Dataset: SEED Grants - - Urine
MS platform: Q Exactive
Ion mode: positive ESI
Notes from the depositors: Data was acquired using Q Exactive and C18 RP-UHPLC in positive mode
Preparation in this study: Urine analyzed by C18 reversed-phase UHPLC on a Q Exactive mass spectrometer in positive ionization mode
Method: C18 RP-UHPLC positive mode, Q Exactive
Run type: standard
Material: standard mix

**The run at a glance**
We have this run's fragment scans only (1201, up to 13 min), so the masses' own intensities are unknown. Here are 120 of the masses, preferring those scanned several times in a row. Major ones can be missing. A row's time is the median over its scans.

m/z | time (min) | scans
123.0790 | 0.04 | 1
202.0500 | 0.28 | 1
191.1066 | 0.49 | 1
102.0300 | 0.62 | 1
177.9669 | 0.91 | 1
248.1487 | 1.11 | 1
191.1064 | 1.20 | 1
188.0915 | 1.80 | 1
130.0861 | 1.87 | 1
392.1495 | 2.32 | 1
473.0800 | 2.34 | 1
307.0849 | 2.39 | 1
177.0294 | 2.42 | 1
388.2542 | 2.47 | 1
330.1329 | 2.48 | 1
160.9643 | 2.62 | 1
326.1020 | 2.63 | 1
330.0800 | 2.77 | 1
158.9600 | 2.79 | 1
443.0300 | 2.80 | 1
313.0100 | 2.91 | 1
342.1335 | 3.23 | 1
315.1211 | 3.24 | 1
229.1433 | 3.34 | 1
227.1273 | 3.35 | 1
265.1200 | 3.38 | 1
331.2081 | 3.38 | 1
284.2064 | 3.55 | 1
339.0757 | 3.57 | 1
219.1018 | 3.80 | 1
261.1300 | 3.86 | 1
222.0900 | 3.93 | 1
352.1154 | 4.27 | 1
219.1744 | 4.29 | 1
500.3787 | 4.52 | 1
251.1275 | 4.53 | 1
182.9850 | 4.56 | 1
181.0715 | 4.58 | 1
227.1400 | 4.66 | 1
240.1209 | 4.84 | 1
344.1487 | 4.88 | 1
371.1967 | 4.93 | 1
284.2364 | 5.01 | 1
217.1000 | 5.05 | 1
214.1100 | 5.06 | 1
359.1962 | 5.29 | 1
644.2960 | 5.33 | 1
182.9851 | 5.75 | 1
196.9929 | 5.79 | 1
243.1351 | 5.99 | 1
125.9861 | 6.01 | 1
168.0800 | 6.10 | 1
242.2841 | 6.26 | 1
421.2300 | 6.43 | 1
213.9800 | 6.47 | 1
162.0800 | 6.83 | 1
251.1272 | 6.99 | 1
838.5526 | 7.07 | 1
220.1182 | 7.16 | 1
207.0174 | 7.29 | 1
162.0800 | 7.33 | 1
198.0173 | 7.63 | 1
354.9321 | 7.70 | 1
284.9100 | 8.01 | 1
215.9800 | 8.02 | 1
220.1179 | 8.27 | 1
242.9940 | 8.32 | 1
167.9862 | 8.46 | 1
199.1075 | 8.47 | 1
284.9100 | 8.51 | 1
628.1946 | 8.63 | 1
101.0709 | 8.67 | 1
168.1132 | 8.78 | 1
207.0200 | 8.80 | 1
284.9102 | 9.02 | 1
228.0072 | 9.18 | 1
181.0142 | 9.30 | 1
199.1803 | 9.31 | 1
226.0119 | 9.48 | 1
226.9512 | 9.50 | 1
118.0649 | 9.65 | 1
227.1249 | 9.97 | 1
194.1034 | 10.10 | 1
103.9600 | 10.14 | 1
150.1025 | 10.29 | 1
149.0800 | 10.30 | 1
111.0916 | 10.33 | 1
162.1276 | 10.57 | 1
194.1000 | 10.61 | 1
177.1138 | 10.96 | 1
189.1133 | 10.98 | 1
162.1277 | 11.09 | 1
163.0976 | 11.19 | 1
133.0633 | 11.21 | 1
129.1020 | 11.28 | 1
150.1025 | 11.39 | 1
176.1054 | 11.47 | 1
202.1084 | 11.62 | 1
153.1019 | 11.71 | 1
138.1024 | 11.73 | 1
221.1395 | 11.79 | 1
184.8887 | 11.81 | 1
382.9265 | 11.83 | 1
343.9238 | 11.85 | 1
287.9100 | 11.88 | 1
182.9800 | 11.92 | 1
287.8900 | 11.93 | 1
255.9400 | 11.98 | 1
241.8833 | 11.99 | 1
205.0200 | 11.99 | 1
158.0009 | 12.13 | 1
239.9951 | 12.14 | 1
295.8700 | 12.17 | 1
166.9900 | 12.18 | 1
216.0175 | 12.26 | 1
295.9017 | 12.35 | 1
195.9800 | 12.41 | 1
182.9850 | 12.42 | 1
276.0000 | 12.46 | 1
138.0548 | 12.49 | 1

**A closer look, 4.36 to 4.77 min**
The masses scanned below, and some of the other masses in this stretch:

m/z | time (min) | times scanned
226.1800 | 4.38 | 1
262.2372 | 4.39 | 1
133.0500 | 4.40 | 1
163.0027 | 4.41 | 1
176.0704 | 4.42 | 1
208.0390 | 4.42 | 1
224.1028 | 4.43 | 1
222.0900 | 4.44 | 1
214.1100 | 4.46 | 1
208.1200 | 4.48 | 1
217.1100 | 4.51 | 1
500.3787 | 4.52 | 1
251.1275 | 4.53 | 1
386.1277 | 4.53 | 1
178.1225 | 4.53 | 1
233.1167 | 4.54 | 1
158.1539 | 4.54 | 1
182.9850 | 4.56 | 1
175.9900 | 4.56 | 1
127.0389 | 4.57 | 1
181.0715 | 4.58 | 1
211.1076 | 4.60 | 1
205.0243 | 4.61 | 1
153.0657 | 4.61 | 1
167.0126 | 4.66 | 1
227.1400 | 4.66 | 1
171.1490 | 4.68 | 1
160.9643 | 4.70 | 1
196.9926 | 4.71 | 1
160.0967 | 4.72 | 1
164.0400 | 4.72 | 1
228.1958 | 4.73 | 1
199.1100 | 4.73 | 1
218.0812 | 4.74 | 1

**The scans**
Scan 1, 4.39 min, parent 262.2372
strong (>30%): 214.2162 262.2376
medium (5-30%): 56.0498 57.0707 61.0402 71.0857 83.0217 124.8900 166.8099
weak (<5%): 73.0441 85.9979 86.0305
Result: C14H32NO3+; most likely C14H31NO3 as [M+H]+. No structure assigned. (p = 0.86).
Peaks:
- 262.2376: C14H32NO3+ (precursor)
- 214.2162: C13H28NO+ loss of CH4O2
- 71.0857: C5H11+
- 57.0707: C4H9+
- 56.0498: C3H6N+
Ranked candidates for C14H28O3 [M+NH4]+:
- 18% hydroxytetradecanoate, CCCCCCCCCCCC(O)CC(=O)O
- 4% 3-hydroxypropyl undecanoate, CCCCCCCCCCC(=O)OCCCO
- 3% 2-hydroxymyristate, CCCCCCCCCCCCC(O)C(=O)O
- 75% something else

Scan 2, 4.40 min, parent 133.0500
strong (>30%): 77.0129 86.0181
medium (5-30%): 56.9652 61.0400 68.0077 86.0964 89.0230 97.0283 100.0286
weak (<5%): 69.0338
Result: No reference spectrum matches. No formula scored well. By mass alone: 89.0230 C3H5O3+.

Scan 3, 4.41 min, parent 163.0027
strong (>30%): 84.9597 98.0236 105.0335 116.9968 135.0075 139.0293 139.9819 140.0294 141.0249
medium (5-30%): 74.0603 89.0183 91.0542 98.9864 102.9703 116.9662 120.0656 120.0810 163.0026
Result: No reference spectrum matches. No formula scored well. Losses from the precursor: CO to 135.0075, CH2O2 to 116.9968, CH2O2 + H2O to 98.9864. By mass alone: 98.0236 C4H4NO2+.

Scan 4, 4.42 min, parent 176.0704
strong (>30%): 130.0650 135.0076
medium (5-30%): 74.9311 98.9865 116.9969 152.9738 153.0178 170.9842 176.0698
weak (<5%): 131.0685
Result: [M+H]+ of C10H9NO2; best candidate, uncertain: Indole-3-acetic acid, O=C(O)Cc1c[nH]c2ccccc12. (p = 0.57).
Peaks:
- 176.0698: C10H10NO2+ (precursor)
- 130.0650: C9H8N+ loss of CH2O2
Ranked candidates for C10H9NO2 [M+H]+:
- 57% Indole-3-acetic acid, O=C(O)Cc1c[nH]c2ccccc12
- 43% something else

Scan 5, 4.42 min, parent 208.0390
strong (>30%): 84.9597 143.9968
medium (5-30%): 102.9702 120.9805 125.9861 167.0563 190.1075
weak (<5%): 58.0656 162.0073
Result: Reads as calcium adduct ion (CaC7H10N3O2+). (p = 0.80)

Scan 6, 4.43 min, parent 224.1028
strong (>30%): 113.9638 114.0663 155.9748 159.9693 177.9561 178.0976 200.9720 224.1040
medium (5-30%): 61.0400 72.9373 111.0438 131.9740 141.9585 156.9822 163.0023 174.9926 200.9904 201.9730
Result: Tentative composition C10H14N3O3+. This spectrum alone may not be enough to confirm it. Much of the strong signal is not assigned to this ion.

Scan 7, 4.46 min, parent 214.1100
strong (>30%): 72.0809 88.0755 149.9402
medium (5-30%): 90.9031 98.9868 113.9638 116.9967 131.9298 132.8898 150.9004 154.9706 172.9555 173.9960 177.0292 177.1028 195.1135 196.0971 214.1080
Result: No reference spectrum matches. No formula scored well. By mass alone: 72.0809 C4H10N+.

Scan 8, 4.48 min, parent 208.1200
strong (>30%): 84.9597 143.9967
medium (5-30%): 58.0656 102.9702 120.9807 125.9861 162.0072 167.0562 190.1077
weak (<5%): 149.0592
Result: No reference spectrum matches. No formula scored well. By mass alone: 58.0656 C3H8N+.

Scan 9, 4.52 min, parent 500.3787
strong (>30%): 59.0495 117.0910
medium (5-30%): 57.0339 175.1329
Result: [M+NH4]+ of C24H50O9, probably PPG (8), CC(O)COC(C)COC(C)COC(C)COC(C)COC(C)COC(C)COC(C)CO. (p = 0.72).
Peaks:
- 175.1329: C9H19O3+
- 117.0910: C6H13O2+
- 59.0495: C3H7O+
- 57.0339: C3H5O+
Ranked candidates for C24H50O9 [M+NH4]+:
- 72% PPG (8), CC(O)COC(C)COC(C)COC(C)COC(C)COC(C)COC(C)COC(C)CO
- 6% CC(O)COC(C)COC(C)COC(C)COCC(C)OCC(C)OCC(C)OCC(C)O
- 22% something else

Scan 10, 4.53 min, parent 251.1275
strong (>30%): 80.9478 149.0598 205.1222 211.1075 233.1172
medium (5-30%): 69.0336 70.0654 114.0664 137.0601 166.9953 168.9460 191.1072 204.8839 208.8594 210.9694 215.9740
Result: C14H19O4+; most likely C14H18O4 as [M+H]+. No structure assigned. (p = 0.71).
Peaks:
- 233.1172: C14H17O3+ loss of H2O
- 205.1222: C13H17O2+ loss of CH2O2
- 191.1072: C12H15O2+ loss of C2H4O2
- 149.0598: C9H9O2+
- 137.0601: C8H9O2+
- 69.0336: C4H5O+
Ranked candidates for C14H18O4 [M+H]+:
- 5% 5-(3-methoxy-4-methylphenyl)-3-methyl-5-oxopentanoic acid, COc1cc(C(=O)CC(C)CC(=O)O)ccc1C
- 5% COc1cc(C(=O)CC(C)(C)C(=O)O)ccc1C
- 4% Penicisimpin B, CCCCCC1Cc2cc(O)cc(O)c2C(=O)O1
- 3% 5-(4-methoxy-2-methylphenyl)-3-methyl-5-oxopentanoic acid, COc1ccc(C(=O)CC(C)CC(=O)O)c(C)c1
- 83% something else

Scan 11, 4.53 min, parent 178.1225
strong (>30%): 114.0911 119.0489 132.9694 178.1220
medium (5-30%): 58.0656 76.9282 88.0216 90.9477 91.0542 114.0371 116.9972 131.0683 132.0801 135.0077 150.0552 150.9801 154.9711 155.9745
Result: Tentative composition C11H16NO+.

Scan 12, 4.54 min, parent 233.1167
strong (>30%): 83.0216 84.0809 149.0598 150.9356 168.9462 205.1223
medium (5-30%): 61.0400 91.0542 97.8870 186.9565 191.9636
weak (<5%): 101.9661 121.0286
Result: Appears at about the same time as scan 10, and together they fit one molecule, C14H18O4, as [M+H]+ there and [M+H-H2O]+ here. Without that clue: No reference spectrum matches. No formula scored well. Losses from the precursor: CO to 205.1223. By mass alone: 91.0542 C7H7+, 84.0809 C5H10N+.

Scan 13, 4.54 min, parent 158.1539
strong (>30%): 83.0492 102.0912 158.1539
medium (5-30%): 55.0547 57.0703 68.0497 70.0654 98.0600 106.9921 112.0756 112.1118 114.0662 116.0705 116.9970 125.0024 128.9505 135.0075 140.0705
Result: C9H20NO+; most likely C9H19NO as [M+H]+. No structure assigned.

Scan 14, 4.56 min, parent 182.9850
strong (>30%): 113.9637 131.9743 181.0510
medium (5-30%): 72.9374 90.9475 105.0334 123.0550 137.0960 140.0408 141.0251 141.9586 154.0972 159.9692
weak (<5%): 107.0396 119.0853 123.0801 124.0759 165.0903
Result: Likely inorganic or metal-containing ion. A better scan would help confirm this. (p = 0.78)

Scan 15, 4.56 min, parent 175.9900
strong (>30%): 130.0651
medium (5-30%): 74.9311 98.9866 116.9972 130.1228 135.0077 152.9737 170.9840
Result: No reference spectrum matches. No formula scored well.

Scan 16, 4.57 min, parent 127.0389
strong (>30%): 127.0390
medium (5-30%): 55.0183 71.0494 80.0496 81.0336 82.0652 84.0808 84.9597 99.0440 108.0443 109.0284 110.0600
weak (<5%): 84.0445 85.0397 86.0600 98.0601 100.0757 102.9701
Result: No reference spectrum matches. No formula scored well. Losses from the precursor: H2O to 109.0284, CO to 99.0440, CH2O2 to 81.0336. By mass alone: 109.0284 C6H5O2+, 99.0440 C5H7O2+, 85.0397 C3H5N2O+, 81.0336 C5H5O+, 71.0494 C4H7O+, 55.0183 C3H3O+.

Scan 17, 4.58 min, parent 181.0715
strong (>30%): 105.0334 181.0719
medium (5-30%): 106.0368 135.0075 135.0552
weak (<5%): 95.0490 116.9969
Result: Composition C7H9N4O2+; not identified further.

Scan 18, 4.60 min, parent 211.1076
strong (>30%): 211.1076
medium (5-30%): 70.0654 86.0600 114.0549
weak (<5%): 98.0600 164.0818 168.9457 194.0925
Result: Tentatively Cyclic-Pro-hyp, O=C1C2CC(O)CN2C(=O)C2CCCN12 or a related isomer (C10H14N2O3, [M+H]+). (p = 0.61).
Peaks:
- 211.1076: C10H15N2O3+ (precursor)
- 114.0549: C5H8NO2+ loss of C5H7NO
- 98.0600: C5H8NO+
- 86.0600: C4H8NO+
- 70.0654: C4H8N+

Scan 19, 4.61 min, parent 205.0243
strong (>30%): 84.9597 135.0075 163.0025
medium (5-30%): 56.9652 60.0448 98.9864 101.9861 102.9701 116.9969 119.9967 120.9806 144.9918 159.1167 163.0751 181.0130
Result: Reads as calcium adduct ion (CaC3H9N4O4+). (p = 0.82)

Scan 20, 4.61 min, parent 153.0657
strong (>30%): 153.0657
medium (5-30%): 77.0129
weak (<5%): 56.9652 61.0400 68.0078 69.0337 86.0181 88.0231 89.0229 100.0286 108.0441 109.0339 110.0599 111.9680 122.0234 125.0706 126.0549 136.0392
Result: [M+H]+ of C7H8N2O2, probably N1-Methyl-2-pyridone-5-carboxamide, Cn1cc(C(N)=O)ccc1=O. (p = 0.86).
Peaks:
- 153.0657: C7H9N2O2+ (precursor)
- 136.0392: C7H6NO2+ loss of NH3
- 126.0549: C6H8NO2+ loss of HCN
- 125.0706: C6H9N2O+ loss of CO
- 122.0234: C6H4NO2+ loss of CH5N
- 110.0599: C6H8NO+ loss of HNCO
- 108.0441: C6H6NO+ loss of CH3NO
- 77.0129: C4HN2+ loss of C3H8O2
- 69.0337: C4H5O+ loss of C3H4N2O
Ranked candidates for C7H8N2O2 [M+H]+:
- 86% N1-Methyl-2-pyridone-5-carboxamide, Cn1cc(C(N)=O)ccc1=O
- 14% something else

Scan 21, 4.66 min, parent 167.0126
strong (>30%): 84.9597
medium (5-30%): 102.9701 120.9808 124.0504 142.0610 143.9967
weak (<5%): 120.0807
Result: Likely inorganic or metal-containing ion. A better scan would help confirm this. (p = 0.78)

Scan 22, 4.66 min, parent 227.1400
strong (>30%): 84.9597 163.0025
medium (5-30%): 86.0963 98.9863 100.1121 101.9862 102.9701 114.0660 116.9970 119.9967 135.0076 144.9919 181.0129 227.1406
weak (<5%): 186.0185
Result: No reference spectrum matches. No formula scored well. By mass alone: 100.1121 C6H14N+, 86.0963 C5H12N+.

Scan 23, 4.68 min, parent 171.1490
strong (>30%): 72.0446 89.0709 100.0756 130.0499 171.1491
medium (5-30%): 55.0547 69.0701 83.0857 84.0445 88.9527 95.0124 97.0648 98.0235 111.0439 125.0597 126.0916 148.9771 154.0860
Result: Tentatively 3-Cyclohexyl-1,1-dimethylurea, CN(C)C(=O)NC1CCCCC1 or a related isomer (C9H18N2O, [M+H]+). (p = 0.54).
Peaks:
- 171.1491: C9H19N2O+ (precursor)
- 126.0916: C7H12NO+ loss of C2H7N
- 100.0756: C5H10NO+ loss of C4H9N
- 97.0648: C6H9O+ loss of C3H10N2
- 89.0709: C3H9N2O+ loss of C6H10
- 84.0445: C4H6NO+ loss of C5H13N
- 83.0857: C6H11+ loss of C3H8N2O
- 72.0446: C3H6NO+ loss of C6H13N
- 69.0701: C5H9+
- 55.0547: C4H7+
Ranked candidates for C9H18N2O [M+H]+:
- 42% 3-Cyclohexyl-1,1-dimethylurea, CN(C)C(=O)NC1CCCCC1
- 58% something else

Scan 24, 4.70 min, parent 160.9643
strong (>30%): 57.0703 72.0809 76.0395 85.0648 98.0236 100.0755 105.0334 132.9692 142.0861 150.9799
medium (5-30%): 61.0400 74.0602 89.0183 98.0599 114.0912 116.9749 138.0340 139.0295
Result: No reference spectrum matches. No formula scored well. Losses from the precursor: CO to 132.9692, CO2 to 116.9749.

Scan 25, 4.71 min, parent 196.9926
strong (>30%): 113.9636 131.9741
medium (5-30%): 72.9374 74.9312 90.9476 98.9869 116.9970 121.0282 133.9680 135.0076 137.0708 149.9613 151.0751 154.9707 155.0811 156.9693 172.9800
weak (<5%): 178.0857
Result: Likely inorganic or metal-containing ion. (p = 0.80)

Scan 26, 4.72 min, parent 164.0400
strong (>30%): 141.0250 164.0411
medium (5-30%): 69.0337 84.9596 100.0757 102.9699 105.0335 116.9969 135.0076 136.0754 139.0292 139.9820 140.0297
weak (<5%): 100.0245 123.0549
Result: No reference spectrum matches. No formula scored well.

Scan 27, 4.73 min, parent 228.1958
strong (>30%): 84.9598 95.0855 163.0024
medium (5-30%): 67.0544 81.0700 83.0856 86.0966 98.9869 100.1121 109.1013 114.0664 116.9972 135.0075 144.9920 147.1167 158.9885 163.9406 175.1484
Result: Composition C13H26NO2+; not identified further.

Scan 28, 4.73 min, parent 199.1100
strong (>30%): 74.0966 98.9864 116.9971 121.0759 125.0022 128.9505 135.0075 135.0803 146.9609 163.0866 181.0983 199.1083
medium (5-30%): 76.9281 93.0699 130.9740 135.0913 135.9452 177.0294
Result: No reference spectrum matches. No formula scored well. By mass alone: 135.0803 C9H11O+, 93.0699 C7H9+, 74.0966 C4H12N+.

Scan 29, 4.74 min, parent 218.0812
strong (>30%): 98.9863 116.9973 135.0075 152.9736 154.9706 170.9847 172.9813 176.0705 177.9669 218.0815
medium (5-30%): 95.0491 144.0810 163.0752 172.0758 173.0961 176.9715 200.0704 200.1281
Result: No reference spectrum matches. No formula scored well. Losses from the precursor: H2O to 200.0704, C2H2O to 176.0705, CH2O2 to 172.0758, C2H2O3 to 144.0810. By mass alone: 144.0810 C10H10N+, 95.0491 C6H7O+.

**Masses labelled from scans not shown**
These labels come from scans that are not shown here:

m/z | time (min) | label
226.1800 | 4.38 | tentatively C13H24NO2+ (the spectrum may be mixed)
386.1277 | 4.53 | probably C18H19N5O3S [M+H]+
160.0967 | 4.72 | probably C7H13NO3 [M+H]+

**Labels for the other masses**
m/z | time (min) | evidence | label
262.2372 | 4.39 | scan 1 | probably C14H31NO3 [M+H]+
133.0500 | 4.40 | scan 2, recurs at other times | unlabelled (perhaps background, or a peak's tail)
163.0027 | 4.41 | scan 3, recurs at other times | unlabelled (perhaps background, or a peak's tail)
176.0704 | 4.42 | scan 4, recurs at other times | tentatively Indole-3-acetic acid, C10H9NO2 [M+H]+ (perhaps background, or a peak's tail)
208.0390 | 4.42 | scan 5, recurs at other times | probably a calcium adduct ion (perhaps background, or a peak's tail)
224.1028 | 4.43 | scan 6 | tentatively C10H14N3O3+ (the spectrum may be mixed)
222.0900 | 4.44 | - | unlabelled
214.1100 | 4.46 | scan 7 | unlabelled
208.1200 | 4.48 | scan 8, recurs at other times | unlabelled (perhaps background, or a peak's tail)
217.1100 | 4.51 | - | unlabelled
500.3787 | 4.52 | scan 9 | likely PPG (8), C24H50O9 [M+NH4]+, usually a lab contaminant
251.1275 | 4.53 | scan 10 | probably C14H18O4 [M+H]+
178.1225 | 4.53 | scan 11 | tentatively C11H16NO+
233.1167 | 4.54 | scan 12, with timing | probably [M+H-H2O]+ of the molecule that gives 251.1275 (C14H18O4)
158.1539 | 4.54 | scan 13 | probably C9H19NO [M+H]+
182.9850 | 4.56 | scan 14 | probably an inorganic or metal-containing ion
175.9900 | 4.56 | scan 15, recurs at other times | unlabelled (perhaps background, or a peak's tail)
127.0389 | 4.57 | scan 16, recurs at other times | unlabelled (perhaps background, or a peak's tail)
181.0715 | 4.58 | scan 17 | probably C7H9N4O2+
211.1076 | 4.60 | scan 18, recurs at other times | tentatively Cyclic-Pro-hyp or an isomer, C10H14N2O3 [M+H]+ (perhaps background, or a peak's tail)
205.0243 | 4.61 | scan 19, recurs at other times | probably a calcium adduct ion (perhaps background, or a peak's tail)
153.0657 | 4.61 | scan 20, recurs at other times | likely N1-Methyl-2-pyridone-5-carboxamide, C7H8N2O2 [M+H]+ (perhaps background, or a peak's tail)
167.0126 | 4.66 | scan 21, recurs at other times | probably an inorganic or metal-containing ion (perhaps background, or a peak's tail)
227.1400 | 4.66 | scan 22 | unlabelled
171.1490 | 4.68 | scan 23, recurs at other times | tentatively 3-Cyclohexyl-1,1-dimethylurea or an isomer, C9H18N2O [M+H]+ (perhaps background, or a peak's tail)
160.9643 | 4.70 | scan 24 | unlabelled
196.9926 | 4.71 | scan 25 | probably an inorganic or metal-containing ion
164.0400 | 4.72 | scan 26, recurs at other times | unlabelled (perhaps background, or a peak's tail)
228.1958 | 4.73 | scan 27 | probably C13H26NO2+
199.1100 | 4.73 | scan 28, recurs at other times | unlabelled (perhaps background, or a peak's tail)
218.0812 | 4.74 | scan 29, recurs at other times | unlabelled (perhaps background, or a peak's tail)

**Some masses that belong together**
- At 4.53 min, 2 masses probably come from one molecule, C14H18O4: 251.1275 [M+H]+ and 233.1167 [M+H-H2O]+.